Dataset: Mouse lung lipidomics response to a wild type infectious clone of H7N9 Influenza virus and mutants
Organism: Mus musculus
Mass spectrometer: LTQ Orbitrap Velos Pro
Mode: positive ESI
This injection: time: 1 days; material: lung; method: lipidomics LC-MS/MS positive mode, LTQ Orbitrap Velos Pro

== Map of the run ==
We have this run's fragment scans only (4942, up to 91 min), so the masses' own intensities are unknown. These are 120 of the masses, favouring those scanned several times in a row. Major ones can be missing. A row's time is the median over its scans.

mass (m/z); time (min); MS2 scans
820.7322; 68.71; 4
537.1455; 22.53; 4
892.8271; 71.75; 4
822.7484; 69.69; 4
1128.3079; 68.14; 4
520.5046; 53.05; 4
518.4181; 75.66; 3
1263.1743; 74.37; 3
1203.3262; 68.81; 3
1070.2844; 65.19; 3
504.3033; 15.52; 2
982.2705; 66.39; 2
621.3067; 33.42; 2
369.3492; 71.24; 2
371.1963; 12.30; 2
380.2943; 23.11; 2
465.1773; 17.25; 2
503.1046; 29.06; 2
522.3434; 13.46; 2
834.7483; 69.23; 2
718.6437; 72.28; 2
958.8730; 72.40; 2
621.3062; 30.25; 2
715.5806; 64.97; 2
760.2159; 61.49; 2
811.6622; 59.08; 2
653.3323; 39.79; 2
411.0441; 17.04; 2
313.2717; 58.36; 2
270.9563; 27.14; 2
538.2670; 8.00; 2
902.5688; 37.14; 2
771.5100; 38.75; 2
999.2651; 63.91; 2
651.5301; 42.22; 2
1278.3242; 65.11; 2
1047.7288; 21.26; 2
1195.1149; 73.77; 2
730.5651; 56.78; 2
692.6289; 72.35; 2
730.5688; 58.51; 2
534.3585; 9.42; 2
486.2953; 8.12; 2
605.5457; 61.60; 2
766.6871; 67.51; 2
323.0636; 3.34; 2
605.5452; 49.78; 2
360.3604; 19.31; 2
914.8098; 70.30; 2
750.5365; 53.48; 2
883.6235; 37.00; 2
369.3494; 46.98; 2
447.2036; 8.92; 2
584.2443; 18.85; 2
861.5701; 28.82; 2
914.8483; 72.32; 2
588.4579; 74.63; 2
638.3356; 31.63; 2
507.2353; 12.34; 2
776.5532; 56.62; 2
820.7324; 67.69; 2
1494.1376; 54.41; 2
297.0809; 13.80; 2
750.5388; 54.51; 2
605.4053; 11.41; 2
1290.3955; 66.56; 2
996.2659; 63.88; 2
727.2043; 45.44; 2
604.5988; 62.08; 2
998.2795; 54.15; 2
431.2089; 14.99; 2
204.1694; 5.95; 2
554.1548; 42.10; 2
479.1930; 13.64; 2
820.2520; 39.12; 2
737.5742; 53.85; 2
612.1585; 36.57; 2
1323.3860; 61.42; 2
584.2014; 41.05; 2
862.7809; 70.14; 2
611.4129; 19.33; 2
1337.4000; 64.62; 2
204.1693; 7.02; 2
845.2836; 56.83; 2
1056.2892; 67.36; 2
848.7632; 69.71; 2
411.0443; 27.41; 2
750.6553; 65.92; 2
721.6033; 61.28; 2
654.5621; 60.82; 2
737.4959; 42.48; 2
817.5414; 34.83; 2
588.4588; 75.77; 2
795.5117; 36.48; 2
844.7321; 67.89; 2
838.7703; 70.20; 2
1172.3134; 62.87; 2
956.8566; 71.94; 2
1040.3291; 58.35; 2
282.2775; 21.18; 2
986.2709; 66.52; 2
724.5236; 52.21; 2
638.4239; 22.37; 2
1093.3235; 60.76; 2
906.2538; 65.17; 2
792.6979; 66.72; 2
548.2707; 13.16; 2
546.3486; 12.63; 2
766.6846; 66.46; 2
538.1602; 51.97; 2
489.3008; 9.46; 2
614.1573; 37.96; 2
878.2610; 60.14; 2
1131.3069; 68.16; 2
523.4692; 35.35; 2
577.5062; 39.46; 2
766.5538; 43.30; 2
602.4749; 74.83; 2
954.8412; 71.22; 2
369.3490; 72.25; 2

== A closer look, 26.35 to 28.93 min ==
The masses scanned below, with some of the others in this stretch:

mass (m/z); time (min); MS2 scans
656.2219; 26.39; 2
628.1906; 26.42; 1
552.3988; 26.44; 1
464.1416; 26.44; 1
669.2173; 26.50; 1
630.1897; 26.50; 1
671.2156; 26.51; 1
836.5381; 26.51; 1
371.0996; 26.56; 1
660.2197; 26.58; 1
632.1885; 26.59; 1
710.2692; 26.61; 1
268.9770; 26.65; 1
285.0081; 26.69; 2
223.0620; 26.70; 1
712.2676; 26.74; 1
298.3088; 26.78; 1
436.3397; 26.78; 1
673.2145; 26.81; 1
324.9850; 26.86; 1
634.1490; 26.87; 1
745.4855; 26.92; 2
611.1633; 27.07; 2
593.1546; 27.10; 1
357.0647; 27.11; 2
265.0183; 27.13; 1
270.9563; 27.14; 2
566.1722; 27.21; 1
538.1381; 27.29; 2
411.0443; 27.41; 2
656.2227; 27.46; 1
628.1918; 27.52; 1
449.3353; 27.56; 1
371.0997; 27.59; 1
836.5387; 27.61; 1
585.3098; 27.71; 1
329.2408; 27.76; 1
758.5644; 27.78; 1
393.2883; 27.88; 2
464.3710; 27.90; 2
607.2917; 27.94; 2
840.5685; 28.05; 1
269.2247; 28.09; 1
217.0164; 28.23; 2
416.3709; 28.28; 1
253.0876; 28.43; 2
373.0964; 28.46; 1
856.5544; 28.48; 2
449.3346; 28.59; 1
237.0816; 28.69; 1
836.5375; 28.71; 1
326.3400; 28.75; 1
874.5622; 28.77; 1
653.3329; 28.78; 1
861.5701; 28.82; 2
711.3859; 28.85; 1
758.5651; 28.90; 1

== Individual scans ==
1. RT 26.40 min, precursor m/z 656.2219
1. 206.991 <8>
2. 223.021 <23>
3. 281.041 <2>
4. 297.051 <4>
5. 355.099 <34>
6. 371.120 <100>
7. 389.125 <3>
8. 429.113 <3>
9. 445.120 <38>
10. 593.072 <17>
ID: Reads as siloxane background ion. This scan alone may not settle the call.

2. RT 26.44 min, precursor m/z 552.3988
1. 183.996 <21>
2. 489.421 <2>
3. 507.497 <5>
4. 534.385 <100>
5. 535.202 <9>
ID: Best ion formula, uncertain: C28H59NO7P+. This scan alone may not settle the call.

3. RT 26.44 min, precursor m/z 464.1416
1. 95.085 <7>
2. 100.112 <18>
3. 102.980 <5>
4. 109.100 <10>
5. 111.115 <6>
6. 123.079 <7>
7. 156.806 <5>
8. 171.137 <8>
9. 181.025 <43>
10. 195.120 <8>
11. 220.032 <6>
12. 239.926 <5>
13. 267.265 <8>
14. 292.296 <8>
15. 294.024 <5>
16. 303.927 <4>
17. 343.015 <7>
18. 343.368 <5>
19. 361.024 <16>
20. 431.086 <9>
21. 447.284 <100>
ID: Fragments with one fitting formula: 171.137 C10H19O2+, 109.100 C8H13+, 100.112 C6H14N+, 95.085 C7H11+.

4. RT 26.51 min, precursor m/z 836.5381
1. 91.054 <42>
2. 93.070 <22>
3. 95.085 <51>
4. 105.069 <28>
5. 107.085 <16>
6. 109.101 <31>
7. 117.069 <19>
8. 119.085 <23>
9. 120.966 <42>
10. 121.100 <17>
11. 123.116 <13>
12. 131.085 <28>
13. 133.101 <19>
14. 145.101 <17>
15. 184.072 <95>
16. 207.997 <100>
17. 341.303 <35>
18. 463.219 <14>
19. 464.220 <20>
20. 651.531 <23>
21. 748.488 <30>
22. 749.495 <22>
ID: Lipid PS 40:6 (C46H78NO10P, [M+H]+); chains and positions are not fixed.
Fragment ions: m/z 91.054 C7H7+; m/z 93.070 C7H9+; m/z 95.085 C7H11+; m/z 105.069 C8H9+; m/z 107.085 C8H11+; m/z 109.101 C8H13+; m/z 117.069 C9H9+; m/z 119.085 C9H11+; m/z 121.100 C9H13+; m/z 123.116 C9H15+; m/z 131.085 C10H11+; m/z 133.101 C10H13+; m/z 145.101 C11H13+; m/z 184.072 C5H15NO4P+; m/z 341.303 C21H41O3+; m/z 748.488 C42H71NO8P+

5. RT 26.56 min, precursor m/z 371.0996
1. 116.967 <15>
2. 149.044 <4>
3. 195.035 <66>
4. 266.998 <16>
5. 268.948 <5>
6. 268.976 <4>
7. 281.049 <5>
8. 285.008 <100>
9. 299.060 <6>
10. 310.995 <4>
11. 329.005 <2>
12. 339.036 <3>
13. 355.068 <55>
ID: Reads as siloxane background ion.

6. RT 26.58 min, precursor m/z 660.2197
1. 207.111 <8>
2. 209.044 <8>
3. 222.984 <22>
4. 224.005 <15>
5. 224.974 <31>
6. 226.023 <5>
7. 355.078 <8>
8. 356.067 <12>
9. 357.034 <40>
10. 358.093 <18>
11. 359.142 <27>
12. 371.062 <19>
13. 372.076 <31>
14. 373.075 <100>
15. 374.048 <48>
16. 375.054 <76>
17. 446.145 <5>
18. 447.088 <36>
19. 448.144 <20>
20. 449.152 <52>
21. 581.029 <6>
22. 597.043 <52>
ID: No confident match or formula.

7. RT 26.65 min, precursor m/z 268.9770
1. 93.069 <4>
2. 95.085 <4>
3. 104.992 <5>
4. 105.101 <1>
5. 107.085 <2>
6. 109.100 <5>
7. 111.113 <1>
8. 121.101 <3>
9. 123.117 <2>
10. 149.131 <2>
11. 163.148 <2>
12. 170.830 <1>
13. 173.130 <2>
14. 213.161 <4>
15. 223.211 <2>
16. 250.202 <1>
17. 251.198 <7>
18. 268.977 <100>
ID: Not annotated.

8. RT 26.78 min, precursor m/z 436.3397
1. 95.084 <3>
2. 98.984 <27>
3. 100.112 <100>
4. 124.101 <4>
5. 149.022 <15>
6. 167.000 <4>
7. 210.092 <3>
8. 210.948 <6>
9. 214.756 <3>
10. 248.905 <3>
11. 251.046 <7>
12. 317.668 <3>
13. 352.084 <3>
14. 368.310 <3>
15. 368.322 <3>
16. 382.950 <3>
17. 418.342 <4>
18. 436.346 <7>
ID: Tentative formulas, best first: C26H46NO4+, score 0.14. Fragments with one fitting formula: 100.112 C6H14N+.

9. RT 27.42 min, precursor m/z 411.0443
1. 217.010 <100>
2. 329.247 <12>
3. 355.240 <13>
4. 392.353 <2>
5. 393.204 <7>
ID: Reads as inorganic or metal-containing ion. This scan alone may not settle the call.

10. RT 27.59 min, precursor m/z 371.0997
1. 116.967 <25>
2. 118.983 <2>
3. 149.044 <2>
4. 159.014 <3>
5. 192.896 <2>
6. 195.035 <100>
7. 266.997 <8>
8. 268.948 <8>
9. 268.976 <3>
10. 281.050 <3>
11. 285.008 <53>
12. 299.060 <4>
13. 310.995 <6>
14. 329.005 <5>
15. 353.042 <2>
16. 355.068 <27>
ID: Reads as siloxane background ion.

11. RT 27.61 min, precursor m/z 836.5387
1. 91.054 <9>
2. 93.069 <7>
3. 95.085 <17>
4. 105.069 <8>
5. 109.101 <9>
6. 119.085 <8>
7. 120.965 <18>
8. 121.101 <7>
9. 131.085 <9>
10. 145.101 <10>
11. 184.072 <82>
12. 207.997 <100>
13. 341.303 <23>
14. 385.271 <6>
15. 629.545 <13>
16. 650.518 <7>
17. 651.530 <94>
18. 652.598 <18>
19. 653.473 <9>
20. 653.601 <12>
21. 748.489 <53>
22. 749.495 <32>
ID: Ion C46H79NO10P+, likely [M+H]+ of C46H78NO10P; structure open. Likely class: Glycerophospholipids.
Fragment ions: m/z 91.054 C7H7+; m/z 93.069 C7H9+; m/z 95.085 C7H11+; m/z 105.069 C8H9+; m/z 109.101 C8H13+; m/z 119.085 C9H11+; m/z 121.101 C9H13+; m/z 131.085 C10H11+; m/z 145.101 C11H13+; m/z 184.072 C5H15NO4P+; m/z 341.303 C21H41O3+; m/z 629.545 C41H73O4+; m/z 652.598 C44H78NO2+; m/z 748.489 C42H71NO8P+

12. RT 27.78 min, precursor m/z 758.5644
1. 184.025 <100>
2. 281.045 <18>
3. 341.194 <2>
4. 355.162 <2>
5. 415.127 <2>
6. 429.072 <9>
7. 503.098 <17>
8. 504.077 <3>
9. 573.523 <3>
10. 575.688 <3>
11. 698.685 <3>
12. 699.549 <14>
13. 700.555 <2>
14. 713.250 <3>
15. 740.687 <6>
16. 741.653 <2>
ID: Best ion formula, uncertain: C42H81NO8P+. This scan alone may not settle the call.

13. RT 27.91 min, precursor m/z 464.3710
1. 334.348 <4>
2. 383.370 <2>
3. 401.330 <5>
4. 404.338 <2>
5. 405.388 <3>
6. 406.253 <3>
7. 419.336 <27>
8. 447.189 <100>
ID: Best ion formula, uncertain: C28H50NO4+. This scan alone may not settle the call. Some main peaks are unassigned, so the spectrum may be mixed.

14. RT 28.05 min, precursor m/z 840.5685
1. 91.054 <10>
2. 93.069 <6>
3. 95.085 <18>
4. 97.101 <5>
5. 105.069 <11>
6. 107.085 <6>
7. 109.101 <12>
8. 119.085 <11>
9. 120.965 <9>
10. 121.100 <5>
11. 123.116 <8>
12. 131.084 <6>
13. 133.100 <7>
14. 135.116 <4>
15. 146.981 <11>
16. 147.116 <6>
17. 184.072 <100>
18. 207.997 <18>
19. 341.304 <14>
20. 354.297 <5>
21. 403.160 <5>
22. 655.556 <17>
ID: Ion C46H83NO10P+, likely [M+H]+ of C46H82NO10P; structure open. Likely class: Glycerophospholipids.
Fragment ions: m/z 91.054 C7H7+; m/z 93.069 C7H9+; m/z 95.085 C7H11+; m/z 97.101 C7H13+; m/z 105.069 C8H9+; m/z 107.085 C8H11+; m/z 109.101 C8H13+; m/z 119.085 C9H11+; m/z 121.100 C9H13+; m/z 123.116 C9H15+; m/z 131.084 C10H11+; m/z 133.100 C10H13+; m/z 135.116 C10H15+; m/z 147.116 C11H15+; m/z 184.072 C5H15NO4P+; m/z 341.304 C21H41O3+; m/z 354.297 C21H40NO3+

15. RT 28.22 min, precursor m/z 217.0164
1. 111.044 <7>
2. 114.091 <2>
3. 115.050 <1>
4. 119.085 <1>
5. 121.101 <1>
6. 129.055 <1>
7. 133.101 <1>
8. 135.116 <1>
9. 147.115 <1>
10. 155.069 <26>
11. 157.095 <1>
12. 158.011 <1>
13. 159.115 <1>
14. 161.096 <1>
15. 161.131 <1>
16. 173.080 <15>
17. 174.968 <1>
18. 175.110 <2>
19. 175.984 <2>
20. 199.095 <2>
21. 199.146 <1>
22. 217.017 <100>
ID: Fragments with one fitting formula: 111.044 C6H7O2+.

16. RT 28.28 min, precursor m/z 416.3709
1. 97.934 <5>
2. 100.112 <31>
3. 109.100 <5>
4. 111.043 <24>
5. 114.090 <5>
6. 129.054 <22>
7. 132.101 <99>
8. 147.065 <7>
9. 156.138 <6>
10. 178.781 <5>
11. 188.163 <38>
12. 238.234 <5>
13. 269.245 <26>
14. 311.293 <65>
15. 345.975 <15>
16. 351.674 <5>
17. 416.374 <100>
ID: Best ion formula, uncertain: C24H50NO4+.
Fragment ions: m/z 100.112 C6H14N+; m/z 111.043 C6H7O2+; m/z 114.090 C6H12NO+; m/z 129.054 C6H9O3+; m/z 132.101 C6H14NO2+; m/z 147.065 C6H11O4+; m/z 156.138 C9H18NO+; m/z 188.163 C10H22NO2+; m/z 269.245 C17H33O2+; m/z 311.293 C20H39O2+; m/z 416.374 C24H50NO4+ (precursor)

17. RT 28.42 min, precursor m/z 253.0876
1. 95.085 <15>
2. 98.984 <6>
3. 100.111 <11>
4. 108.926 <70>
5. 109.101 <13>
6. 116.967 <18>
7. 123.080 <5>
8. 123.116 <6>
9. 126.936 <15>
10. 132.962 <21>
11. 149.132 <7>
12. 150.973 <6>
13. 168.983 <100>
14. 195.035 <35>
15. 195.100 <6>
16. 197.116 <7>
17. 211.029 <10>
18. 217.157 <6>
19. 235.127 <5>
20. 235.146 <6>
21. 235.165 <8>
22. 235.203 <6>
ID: Fragments with one fitting formula: 149.132 C11H17+, 123.116 C9H15+, 109.101 C8H13+, 95.085 C7H11+.

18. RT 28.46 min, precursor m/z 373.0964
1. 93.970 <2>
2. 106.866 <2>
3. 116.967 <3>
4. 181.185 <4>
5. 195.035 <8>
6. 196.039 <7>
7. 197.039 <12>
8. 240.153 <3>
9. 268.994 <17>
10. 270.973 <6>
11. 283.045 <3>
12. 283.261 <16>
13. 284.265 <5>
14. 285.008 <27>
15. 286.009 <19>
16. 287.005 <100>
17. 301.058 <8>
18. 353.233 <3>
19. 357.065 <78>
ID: Tentative formulas, best first: C13H17N4O9+, score 0.12.

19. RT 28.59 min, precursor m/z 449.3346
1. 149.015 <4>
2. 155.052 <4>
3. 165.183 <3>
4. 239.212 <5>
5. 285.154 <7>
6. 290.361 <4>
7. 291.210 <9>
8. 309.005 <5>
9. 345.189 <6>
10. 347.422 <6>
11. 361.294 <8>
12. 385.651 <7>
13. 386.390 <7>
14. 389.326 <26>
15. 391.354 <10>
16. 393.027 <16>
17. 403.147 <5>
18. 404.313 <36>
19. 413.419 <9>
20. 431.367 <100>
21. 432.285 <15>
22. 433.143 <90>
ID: Best ion formula, uncertain: C26H45N2O4+. This scan alone may not settle the call. Some main peaks are unassigned, so the spectrum may be mixed.

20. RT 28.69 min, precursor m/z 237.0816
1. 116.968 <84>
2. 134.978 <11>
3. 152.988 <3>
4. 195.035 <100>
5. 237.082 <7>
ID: Reads as inorganic or metal-containing ion.

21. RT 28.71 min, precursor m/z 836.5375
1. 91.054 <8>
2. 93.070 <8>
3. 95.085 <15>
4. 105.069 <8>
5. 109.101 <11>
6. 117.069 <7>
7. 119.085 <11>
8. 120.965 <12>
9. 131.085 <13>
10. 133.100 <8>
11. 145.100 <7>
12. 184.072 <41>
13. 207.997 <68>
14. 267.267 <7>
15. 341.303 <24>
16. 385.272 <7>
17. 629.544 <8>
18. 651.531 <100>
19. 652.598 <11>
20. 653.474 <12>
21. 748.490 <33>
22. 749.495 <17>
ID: Ion C46H79NO10P+, likely [M+H]+ of C46H78NO10P; structure open. Likely class: Glycerophospholipids.
Fragment ions: m/z 91.054 C7H7+; m/z 93.070 C7H9+; m/z 95.085 C7H11+; m/z 105.069 C8H9+; m/z 109.101 C8H13+; m/z 117.069 C9H9+; m/z 119.085 C9H11+; m/z 131.085 C10H11+; m/z 133.100 C10H13+; m/z 145.100 C11H13+; m/z 184.072 C5H15NO4P+; m/z 267.267 C18H35O+; m/z 341.303 C21H41O3+; m/z 385.272 C25H37O3+; m/z 652.598 C44H78NO2+; m/z 748.490 C42H71NO8P+

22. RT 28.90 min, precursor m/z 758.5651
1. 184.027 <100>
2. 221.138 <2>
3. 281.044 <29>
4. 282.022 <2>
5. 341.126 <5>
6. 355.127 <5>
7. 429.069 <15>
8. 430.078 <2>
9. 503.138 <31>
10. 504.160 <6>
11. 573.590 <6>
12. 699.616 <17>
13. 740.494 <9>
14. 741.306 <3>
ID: Best ion formula, uncertain: C42H81NO8P+. Likely class: Glycerophospholipids.
Fragment ions: m/z 184.027 C8H9O3P+•

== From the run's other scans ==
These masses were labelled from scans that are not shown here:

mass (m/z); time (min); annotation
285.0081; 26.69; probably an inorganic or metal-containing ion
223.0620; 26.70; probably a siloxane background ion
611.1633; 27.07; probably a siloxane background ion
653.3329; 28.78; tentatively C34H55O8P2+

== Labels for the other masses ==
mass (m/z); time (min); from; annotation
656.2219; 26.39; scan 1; probably a siloxane background ion
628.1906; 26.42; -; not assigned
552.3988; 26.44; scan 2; tentatively C28H59NO7P+
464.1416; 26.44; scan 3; not assigned
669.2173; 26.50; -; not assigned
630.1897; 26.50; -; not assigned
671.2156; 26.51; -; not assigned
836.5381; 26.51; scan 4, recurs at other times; PS 40:6, C46H78NO10P [M+H]+ (perhaps background, or a peak's tail)
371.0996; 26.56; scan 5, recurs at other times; probably a siloxane background ion (perhaps background, or a peak's tail)
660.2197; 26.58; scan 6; not assigned
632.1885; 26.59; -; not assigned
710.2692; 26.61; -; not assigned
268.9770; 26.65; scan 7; not assigned
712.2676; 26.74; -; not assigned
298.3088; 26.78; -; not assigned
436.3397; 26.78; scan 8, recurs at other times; not assigned (perhaps background, or a peak's tail)
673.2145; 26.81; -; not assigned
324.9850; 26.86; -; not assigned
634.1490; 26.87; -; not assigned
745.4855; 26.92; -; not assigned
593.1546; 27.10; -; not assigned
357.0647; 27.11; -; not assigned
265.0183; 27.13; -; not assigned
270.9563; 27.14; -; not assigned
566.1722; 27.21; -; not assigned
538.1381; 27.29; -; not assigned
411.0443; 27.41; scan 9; probably an inorganic or metal-containing ion
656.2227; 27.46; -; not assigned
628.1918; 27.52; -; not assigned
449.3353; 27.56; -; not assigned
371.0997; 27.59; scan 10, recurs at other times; probably a siloxane background ion (perhaps background, or a peak's tail)
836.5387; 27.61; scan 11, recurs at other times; probably C46H78NO10P [M+H]+ (perhaps background, or a peak's tail)
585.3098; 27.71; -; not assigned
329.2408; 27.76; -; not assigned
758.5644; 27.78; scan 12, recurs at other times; tentatively C42H81NO8P+ (perhaps background, or a peak's tail)
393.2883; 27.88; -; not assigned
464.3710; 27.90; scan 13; tentatively C28H50NO4+ (the spectrum may be mixed)
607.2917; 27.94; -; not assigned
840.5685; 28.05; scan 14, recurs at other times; probably C46H82NO10P [M+H]+ (perhaps background, or a peak's tail)
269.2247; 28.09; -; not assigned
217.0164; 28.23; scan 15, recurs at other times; not assigned (perhaps background, or a peak's tail)
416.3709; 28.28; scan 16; tentatively C24H50NO4+
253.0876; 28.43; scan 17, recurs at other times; not assigned (perhaps background, or a peak's tail)
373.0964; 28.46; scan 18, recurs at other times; not assigned (perhaps background, or a peak's tail)
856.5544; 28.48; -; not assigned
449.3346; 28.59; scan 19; tentatively C26H45N2O4+ (the spectrum may be mixed)
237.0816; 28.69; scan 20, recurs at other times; probably an inorganic or metal-containing ion (perhaps background, or a peak's tail)
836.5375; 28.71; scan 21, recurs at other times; probably C46H78NO10P [M+H]+ (perhaps background, or a peak's tail)
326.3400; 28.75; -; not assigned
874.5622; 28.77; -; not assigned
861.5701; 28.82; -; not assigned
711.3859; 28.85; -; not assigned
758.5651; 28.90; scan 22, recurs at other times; tentatively C42H81NO8P+ (perhaps background, or a peak's tail)